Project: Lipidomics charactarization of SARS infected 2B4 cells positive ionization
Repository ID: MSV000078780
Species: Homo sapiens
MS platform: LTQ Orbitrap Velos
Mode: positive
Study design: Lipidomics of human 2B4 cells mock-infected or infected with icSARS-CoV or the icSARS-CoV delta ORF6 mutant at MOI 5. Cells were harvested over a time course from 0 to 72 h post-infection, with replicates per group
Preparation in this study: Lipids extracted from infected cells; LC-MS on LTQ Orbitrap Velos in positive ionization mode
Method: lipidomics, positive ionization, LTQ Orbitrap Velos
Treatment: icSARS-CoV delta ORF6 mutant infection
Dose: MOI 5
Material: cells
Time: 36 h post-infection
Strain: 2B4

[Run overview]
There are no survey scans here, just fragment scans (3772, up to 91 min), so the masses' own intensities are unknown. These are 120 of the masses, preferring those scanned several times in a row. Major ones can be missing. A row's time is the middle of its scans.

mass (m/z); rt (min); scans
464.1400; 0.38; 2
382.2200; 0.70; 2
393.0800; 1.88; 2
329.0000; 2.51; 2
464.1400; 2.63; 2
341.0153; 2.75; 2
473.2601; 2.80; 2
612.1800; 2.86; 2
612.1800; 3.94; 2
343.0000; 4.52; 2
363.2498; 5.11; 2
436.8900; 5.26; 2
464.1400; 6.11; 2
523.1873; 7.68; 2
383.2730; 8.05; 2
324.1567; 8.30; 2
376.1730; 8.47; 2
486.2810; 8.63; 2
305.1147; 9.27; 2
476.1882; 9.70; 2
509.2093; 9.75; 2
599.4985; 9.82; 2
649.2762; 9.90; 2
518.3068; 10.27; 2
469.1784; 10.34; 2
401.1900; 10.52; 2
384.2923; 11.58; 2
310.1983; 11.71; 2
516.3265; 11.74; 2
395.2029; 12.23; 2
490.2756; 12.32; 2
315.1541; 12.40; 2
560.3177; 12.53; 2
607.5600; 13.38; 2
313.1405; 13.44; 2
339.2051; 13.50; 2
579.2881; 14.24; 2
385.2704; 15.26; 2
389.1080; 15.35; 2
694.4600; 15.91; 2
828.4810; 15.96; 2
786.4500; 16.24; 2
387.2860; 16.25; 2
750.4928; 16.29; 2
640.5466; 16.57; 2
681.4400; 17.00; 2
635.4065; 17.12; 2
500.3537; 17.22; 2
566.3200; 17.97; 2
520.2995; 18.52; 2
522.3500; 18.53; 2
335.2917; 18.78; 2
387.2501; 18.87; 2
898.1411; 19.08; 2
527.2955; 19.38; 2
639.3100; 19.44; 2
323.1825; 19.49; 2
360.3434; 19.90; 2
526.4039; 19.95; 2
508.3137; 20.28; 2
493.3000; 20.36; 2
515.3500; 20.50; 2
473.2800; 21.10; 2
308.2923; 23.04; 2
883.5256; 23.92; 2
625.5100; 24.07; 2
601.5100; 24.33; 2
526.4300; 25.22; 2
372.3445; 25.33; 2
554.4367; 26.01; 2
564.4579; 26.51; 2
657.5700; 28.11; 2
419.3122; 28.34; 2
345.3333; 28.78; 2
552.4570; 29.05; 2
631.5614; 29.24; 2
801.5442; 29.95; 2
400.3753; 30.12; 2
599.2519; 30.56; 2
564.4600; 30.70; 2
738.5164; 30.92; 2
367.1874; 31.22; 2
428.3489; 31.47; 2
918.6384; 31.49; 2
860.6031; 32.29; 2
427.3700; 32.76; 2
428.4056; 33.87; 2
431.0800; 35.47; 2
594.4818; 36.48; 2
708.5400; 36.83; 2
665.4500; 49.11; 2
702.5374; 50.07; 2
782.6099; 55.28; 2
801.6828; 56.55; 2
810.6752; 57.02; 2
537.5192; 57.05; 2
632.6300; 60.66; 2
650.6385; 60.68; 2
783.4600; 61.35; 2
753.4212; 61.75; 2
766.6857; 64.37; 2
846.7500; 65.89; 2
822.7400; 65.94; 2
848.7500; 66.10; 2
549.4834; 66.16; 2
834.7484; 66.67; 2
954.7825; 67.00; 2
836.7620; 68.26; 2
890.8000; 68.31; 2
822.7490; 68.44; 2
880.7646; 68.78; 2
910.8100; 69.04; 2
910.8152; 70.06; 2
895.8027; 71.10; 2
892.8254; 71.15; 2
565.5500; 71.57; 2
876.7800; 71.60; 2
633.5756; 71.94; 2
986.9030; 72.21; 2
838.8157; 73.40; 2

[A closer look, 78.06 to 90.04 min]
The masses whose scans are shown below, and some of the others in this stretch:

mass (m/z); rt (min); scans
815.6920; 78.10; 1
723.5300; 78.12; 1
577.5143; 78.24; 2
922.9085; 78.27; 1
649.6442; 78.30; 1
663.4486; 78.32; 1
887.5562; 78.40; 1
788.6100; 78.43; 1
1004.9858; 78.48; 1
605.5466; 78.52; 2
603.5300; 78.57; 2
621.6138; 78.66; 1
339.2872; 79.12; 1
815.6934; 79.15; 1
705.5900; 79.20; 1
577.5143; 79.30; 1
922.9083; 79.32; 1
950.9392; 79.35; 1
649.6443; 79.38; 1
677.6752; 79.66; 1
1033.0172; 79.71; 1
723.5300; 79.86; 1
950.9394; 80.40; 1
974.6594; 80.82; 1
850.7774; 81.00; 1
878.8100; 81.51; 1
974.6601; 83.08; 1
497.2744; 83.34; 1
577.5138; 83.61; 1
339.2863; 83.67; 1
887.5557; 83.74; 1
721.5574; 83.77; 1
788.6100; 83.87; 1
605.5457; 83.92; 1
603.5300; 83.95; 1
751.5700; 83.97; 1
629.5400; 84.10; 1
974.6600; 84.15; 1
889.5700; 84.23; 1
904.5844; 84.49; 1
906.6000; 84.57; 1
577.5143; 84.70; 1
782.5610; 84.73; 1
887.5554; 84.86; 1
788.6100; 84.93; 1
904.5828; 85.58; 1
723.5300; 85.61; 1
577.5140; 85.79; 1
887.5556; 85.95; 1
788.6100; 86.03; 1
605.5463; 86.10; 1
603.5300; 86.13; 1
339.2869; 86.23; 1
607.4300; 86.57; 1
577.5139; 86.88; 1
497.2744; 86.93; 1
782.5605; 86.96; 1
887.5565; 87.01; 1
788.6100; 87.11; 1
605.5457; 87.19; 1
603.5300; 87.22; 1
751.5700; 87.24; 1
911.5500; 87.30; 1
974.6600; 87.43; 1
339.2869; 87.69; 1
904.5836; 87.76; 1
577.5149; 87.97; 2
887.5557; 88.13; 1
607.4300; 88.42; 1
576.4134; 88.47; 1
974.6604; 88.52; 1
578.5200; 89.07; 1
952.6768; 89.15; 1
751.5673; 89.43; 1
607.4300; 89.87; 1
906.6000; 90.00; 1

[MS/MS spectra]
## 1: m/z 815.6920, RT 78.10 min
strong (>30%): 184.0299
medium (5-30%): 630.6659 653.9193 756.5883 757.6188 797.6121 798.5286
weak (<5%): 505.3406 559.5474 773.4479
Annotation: Best ion formula, uncertain: C47H96N2O6P+. Estimated probability 0.55.
Assigned peaks:
757.6188 C43H86N2O6P+

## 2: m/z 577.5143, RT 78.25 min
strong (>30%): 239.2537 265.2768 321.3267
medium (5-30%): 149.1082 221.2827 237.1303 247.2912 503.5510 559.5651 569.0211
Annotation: Ion formula C37H69O4+; adduct and structure open. This scan alone may not settle the call.

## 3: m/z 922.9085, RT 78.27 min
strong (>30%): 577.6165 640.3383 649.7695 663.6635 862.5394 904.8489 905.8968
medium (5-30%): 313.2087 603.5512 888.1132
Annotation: Best ion formula, uncertain: C59H120NO5+.

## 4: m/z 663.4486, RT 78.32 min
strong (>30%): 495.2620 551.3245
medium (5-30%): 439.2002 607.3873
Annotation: [M+H]+ of C42H63O4P; probably Tris(2,4-di-tert-butylphenyl)phosphate, CC(C)(C)c1ccc(OP(=O)(Oc2ccc(C(C)(C)C)cc2C(C)(C)C)Oc2ccc(C(C)(C)C)cc2C(C)(C)C)c(C(C)(C)C)c1 or a near isomer. Estimated probability 0.75. Likely class: Organic phosphoric acids and derivatives.
Possible structures for C42H63O4P [M+H]+ (probability):
Tris(2,4-di-tert-butylphenyl)phosphate, CC(C)(C)c1ccc(OP(=O)(Oc2ccc(C(C)(C)C)cc2C(C)(C)C)Oc2ccc(C(C)(C)C)cc2C(C)(C)C)c(C(C)(C)C)c1 (0.43)
tris(3,5-ditert-butylphenyl) phosphate, CC(C)(C)c1cc(OP(=O)(Oc2cc(C(C)(C)C)cc(C(C)(C)C)c2)Oc2cc(C(C)(C)C)cc(C(C)(C)C)c2)cc(C(C)(C)C)c1 (0.04)
none of these (0.53)
Assigned peaks:
439.2002 C26H32O4P+
495.2620 C30H40O4P+
551.3245 C34H48O4P+
607.3873 C38H56O4P+

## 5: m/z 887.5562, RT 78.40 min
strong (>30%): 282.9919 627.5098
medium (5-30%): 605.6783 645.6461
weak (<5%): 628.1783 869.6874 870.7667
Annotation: A weak lead: PI 38:4, C47H83O13P, [M+H]+. This scan alone may not settle the call. Estimated probability 0.69.
Assigned peaks:
627.5098 C44H67O2+

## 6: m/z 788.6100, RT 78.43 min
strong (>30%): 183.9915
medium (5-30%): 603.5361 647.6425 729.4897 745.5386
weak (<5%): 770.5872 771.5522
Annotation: Best ion formula, uncertain: C44H87NO8P+. This scan alone may not settle the call. Estimated probability 0.70.
Assigned peaks:
183.9915 C7H5O4P+•

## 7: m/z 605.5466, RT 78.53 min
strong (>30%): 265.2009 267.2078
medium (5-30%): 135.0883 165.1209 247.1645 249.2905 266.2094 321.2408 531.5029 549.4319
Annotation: Ion formula C39H73O4+; adduct and structure open. This scan alone may not settle the call.

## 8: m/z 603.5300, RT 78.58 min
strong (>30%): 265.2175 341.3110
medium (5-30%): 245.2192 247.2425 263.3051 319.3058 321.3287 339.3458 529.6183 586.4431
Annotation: Best ion formula, uncertain: C39H71O4+.

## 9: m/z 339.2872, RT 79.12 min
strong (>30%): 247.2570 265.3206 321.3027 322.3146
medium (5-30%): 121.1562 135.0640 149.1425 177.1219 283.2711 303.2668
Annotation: Best ion formula, uncertain: C21H39O3+. This scan alone may not settle the call. Some main peaks are unassigned, so the spectrum may be mixed.

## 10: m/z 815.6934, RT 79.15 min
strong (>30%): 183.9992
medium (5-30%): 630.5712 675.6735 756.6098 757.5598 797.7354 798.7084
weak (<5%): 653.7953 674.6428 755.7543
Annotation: A weak lead: SM 42:1;O2, C47H96N2O6P, [M]+. Estimated probability 0.56.
Assigned peaks:
183.9992 C3H7NO6P+
675.6735 C44H87N2O2+

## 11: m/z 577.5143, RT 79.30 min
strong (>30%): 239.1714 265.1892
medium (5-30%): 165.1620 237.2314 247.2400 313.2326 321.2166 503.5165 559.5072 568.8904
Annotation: Best ion formula, uncertain: C37H69O4+.

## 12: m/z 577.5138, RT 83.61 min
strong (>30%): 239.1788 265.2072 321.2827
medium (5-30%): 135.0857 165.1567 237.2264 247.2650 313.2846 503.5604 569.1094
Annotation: Best ion formula, uncertain: C37H69O4+. This scan alone may not settle the call.

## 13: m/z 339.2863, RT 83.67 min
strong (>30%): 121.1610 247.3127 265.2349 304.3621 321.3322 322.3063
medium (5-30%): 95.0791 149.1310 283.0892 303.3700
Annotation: Ion formula C21H39O3+; adduct and structure open. This scan alone may not settle the call. Some main peaks are unassigned, so the spectrum may be mixed.

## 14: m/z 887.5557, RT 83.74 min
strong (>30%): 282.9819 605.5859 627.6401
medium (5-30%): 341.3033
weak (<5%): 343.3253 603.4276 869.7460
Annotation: A weak lead: PI 36:1, C45H85O13P, [M+Na]+. This scan alone may not settle the call. Estimated probability 0.69.
Assigned peaks:
341.3033 C21H41O3+

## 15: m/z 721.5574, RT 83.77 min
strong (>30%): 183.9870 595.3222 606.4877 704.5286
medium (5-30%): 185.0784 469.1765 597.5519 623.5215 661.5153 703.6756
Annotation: Best ion formula, uncertain: C42H78N2O5P+. This scan alone may not settle the call. Some main peaks are unassigned, so the spectrum may be mixed.

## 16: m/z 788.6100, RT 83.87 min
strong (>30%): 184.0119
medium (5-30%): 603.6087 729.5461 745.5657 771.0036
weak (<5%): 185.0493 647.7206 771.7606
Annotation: Best ion formula, uncertain: C44H87NO8P+. This scan alone may not settle the call. Estimated probability 0.69.

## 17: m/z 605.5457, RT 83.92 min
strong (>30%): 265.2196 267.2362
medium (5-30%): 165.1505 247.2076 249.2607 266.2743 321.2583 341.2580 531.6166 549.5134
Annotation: Best ion formula, uncertain: C39H73O4+.

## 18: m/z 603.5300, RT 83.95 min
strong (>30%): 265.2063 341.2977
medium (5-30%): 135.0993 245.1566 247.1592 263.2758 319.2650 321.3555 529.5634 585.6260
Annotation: Best ion formula, uncertain: C39H71O4+. Some main peaks are unassigned, so the spectrum may be mixed.

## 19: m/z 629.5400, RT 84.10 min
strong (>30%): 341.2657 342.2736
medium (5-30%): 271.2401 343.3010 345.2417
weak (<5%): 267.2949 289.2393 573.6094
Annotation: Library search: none. Formula candidates: C36H73N2O6+, score 0.14.

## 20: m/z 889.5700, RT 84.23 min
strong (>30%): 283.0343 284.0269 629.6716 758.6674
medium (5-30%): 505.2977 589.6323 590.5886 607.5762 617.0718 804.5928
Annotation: Best ion formula, uncertain: C47H86O13P+. This ion alone may not settle the call.

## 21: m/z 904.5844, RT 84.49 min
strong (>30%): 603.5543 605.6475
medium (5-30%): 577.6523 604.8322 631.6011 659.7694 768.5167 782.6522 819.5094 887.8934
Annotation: Best ion formula, uncertain: C47H87NO13P+.

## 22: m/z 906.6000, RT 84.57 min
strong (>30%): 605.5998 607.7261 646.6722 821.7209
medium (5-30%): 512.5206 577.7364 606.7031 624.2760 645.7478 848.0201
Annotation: Best ion formula, uncertain: C47H89NO13P+. This ion alone may not settle the call. Some main peaks are unassigned, so the spectrum may be mixed.

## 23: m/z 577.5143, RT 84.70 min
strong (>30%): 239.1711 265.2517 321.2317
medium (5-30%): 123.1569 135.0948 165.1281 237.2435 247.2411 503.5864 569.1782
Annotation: Best ion formula, uncertain: C37H69O4+.

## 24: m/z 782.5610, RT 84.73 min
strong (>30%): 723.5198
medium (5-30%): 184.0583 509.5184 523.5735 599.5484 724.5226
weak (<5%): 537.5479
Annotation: Best ion formula, uncertain: C42H82NNaO8P+. This scan alone may not settle the call.

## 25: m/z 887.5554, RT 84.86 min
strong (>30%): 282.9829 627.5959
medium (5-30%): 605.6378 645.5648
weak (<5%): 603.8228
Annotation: A weak lead: PI 38:4, C47H83O13P, [M+H]+. This scan alone may not settle the call. Estimated probability 0.69.
Assigned peaks:
282.9829 C7H8O10P+

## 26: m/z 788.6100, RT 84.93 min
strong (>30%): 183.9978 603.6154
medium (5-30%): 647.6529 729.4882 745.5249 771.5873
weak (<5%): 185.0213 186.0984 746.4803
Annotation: Best ion formula, uncertain: C44H87NO8P+. This scan alone may not settle the call. Some main peaks are unassigned, so the spectrum may be mixed.

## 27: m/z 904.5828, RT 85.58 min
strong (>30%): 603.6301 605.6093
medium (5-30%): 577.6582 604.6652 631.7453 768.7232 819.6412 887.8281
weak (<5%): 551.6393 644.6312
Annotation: Best ion formula, uncertain: C47H87NO13P+.

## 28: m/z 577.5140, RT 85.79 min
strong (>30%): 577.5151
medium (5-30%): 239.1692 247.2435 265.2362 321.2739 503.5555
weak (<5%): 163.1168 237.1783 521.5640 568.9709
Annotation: Best ion formula, uncertain: C37H69O4+. This scan alone may not settle the call.

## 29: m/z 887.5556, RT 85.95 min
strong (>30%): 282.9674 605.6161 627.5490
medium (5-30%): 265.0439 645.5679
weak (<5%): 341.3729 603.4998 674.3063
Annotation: A weak lead: PI 38:4, C47H83O13P, [M+H]+. This scan alone may not settle the call. Estimated probability 0.64.
Assigned peaks:
627.5490 C38H75O6+

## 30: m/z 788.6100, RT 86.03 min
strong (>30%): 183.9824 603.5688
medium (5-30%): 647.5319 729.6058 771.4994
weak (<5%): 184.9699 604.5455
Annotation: Best ion formula, uncertain: C44H87NO8P+. This scan alone may not settle the call. Some main peaks are unassigned, so the spectrum may be mixed.

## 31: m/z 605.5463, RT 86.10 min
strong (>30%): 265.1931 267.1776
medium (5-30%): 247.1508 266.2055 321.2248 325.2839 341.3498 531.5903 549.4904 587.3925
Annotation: Ion formula C39H73O4+; adduct and structure open. This scan alone may not settle the call.

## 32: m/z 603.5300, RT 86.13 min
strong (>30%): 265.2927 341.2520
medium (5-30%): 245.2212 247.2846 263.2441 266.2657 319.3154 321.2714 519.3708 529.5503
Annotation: Ion formula C39H71O4+; adduct and structure open. This scan alone may not settle the call.

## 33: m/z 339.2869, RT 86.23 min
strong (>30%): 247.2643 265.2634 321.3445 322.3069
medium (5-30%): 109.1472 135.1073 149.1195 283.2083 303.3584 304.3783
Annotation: Best ion formula, uncertain: C21H39O3+. This scan alone may not settle the call. Some main peaks are unassigned, so the spectrum may be mixed.

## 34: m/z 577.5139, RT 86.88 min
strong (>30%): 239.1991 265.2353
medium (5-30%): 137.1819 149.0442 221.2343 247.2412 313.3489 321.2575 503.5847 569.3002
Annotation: Best ion formula, uncertain: C37H69O4+.

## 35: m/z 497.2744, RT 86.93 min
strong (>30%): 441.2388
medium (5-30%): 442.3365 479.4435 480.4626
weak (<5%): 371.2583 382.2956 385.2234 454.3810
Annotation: Ion formula C28H43NaO4P+; adduct and structure open. This ion alone may not settle the call. Some main peaks are unassigned, so the spectrum may be mixed.

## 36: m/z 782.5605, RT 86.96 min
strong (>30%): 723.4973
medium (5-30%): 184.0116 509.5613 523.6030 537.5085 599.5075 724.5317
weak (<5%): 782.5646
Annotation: Best ion formula, uncertain: C42H82NNaO8P+. This scan alone may not settle the call.

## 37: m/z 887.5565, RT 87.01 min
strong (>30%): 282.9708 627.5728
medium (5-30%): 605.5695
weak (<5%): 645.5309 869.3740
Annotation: Best ion formula, uncertain: C47H84O13P+. This scan alone may not settle the call.

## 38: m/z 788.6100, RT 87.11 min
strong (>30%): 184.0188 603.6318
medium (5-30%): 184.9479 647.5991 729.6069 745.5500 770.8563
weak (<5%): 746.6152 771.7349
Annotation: Best ion formula, uncertain: C44H87NO8P+. Some main peaks are unassigned, so the spectrum may be mixed.

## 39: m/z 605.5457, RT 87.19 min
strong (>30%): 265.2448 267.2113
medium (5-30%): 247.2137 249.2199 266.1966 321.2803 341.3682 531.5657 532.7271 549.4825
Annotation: Best ion formula, uncertain: C39H73O4+.

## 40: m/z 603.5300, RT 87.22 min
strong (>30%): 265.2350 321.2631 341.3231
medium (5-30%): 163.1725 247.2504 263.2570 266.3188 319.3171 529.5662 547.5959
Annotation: Ion formula C39H71O4+; adduct and structure open. This scan alone may not settle the call.

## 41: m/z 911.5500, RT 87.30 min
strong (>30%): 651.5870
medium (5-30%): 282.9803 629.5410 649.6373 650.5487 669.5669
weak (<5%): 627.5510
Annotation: Best ion formula, uncertain: C49H82O13P+. What was isolated is the M+2 isotope of that ion.

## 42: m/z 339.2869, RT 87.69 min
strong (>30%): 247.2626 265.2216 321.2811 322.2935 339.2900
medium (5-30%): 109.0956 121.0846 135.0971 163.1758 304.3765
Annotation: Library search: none. No formula scored well. By mass alone: 121.0846 C5H13O3+.

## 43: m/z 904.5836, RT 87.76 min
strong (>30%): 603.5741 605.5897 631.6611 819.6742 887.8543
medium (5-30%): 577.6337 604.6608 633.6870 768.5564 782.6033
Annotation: Best ion formula, uncertain: C47H87NO13P+. This scan alone may not settle the call.

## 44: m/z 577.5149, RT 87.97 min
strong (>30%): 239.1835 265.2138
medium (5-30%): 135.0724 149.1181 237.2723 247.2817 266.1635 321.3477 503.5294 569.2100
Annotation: Best ion formula, uncertain: C37H69O4+.

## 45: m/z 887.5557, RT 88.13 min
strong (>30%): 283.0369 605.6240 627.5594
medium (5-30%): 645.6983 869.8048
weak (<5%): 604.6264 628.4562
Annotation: A weak lead: PI 38:4, C47H83O13P, [M+H]+. This scan alone may not settle the call. Estimated probability 0.64.

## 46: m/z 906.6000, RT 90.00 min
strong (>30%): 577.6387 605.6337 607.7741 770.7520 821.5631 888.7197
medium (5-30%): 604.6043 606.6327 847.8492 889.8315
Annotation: Best ion formula, uncertain: C47H89NO13P+.

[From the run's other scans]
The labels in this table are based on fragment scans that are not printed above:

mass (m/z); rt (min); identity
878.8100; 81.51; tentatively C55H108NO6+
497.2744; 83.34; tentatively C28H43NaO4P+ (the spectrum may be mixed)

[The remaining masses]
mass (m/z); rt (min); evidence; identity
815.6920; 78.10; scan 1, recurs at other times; tentatively C47H96N2O6P+ (perhaps background, or a peak's tail)
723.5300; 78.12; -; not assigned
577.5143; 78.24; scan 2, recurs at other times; probably C37H69O4+ (perhaps background, or a peak's tail)
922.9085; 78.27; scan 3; tentatively C59H120NO5+
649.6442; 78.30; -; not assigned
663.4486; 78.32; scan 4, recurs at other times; likely Tris(2,4-di-tert-butylphenyl)phosphate or an isomer, C42H63O4P [M+H]+, usually a lab contaminant (perhaps background, or a peak's tail)
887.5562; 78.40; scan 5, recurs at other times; tentatively PI 38:4, C47H83O13P [M+H]+ (perhaps background, or a peak's tail)
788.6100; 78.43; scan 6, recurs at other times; tentatively C44H87NO8P+ (perhaps background, or a peak's tail)
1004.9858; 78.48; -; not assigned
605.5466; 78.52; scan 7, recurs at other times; probably C39H73O4+ (perhaps background, or a peak's tail)
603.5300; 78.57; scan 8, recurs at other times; tentatively C39H71O4+ (perhaps background, or a peak's tail)
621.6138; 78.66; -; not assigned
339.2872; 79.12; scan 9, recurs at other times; tentatively C21H39O3+ (the spectrum may be mixed) (perhaps background, or a peak's tail)
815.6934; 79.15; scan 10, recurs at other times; tentatively SM 42:1;O2, C47H96N2O6P [M]+ (perhaps background, or a peak's tail)
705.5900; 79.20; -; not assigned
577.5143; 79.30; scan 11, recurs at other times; tentatively C37H69O4+ (perhaps background, or a peak's tail)
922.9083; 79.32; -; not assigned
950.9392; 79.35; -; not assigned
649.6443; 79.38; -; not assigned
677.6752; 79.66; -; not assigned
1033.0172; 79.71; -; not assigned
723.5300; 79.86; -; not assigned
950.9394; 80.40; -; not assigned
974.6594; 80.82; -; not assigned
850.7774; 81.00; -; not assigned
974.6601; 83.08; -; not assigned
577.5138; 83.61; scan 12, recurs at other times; tentatively C37H69O4+ (perhaps background, or a peak's tail)
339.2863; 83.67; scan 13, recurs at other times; probably C21H39O3+ (the spectrum may be mixed) (perhaps background, or a peak's tail)
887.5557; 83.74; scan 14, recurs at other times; tentatively PI 36:1, C45H85O13P [M+Na]+ (perhaps background, or a peak's tail)
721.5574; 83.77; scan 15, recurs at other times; tentatively C42H78N2O5P+ (the spectrum may be mixed) (perhaps background, or a peak's tail)
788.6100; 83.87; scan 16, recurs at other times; tentatively C44H87NO8P+ (perhaps background, or a peak's tail)
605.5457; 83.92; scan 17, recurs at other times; tentatively C39H73O4+ (perhaps background, or a peak's tail)
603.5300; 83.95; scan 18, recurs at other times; tentatively C39H71O4+ (the spectrum may be mixed) (perhaps background, or a peak's tail)
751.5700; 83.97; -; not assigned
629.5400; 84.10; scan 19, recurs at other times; not assigned (perhaps background, or a peak's tail)
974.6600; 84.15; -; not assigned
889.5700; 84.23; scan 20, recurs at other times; tentatively C47H86O13P+ (perhaps background, or a peak's tail)
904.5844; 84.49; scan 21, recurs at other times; tentatively C47H87NO13P+ (perhaps background, or a peak's tail)
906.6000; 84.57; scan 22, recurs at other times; tentatively C47H89NO13P+ (the spectrum may be mixed) (perhaps background, or a peak's tail)
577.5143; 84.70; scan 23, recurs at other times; tentatively C37H69O4+ (perhaps background, or a peak's tail)
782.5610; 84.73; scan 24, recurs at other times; tentatively C42H82NNaO8P+ (perhaps background, or a peak's tail)
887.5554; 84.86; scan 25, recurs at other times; tentatively PI 38:4, C47H83O13P [M+H]+ (perhaps background, or a peak's tail)
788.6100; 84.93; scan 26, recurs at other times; tentatively C44H87NO8P+ (the spectrum may be mixed) (perhaps background, or a peak's tail)
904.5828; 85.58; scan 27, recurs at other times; tentatively C47H87NO13P+ (perhaps background, or a peak's tail)
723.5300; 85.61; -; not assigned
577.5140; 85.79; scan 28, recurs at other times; tentatively C37H69O4+ (perhaps background, or a peak's tail)
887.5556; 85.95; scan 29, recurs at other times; tentatively PI 38:4, C47H83O13P [M+H]+ (perhaps background, or a peak's tail)
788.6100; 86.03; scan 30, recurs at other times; tentatively C44H87NO8P+ (the spectrum may be mixed) (perhaps background, or a peak's tail)
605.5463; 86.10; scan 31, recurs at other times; probably C39H73O4+ (perhaps background, or a peak's tail)
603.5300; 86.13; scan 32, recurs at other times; probably C39H71O4+ (perhaps background, or a peak's tail)
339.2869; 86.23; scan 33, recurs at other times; tentatively C21H39O3+ (the spectrum may be mixed) (perhaps background, or a peak's tail)
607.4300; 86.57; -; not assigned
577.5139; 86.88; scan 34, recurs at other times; tentatively C37H69O4+ (perhaps background, or a peak's tail)
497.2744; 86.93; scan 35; probably C28H43NaO4P+ (the spectrum may be mixed)
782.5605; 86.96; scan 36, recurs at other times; tentatively C42H82NNaO8P+ (perhaps background, or a peak's tail)
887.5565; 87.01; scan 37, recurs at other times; tentatively C47H84O13P+ (perhaps background, or a peak's tail)
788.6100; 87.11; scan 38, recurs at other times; tentatively C44H87NO8P+ (the spectrum may be mixed) (perhaps background, or a peak's tail)
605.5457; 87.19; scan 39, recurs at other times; tentatively C39H73O4+ (perhaps background, or a peak's tail)
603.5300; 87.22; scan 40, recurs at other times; probably C39H71O4+ (perhaps background, or a peak's tail)
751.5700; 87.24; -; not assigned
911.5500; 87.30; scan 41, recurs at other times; perhaps an isotope peak of C49H82O13P+ (perhaps background, or a peak's tail)
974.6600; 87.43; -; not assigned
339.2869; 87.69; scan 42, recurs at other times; not assigned (perhaps background, or a peak's tail)
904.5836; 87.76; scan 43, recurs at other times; tentatively C47H87NO13P+ (perhaps background, or a peak's tail)
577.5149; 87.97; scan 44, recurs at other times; tentatively C37H69O4+ (perhaps background, or a peak's tail)
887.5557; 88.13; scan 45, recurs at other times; tentatively PI 38:4, C47H83O13P [M+H]+ (perhaps background, or a peak's tail)
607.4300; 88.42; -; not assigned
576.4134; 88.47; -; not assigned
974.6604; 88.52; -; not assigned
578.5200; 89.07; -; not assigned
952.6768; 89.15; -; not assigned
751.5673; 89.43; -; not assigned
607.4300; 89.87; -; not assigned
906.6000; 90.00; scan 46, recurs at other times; tentatively C47H89NO13P+ (perhaps background, or a peak's tail)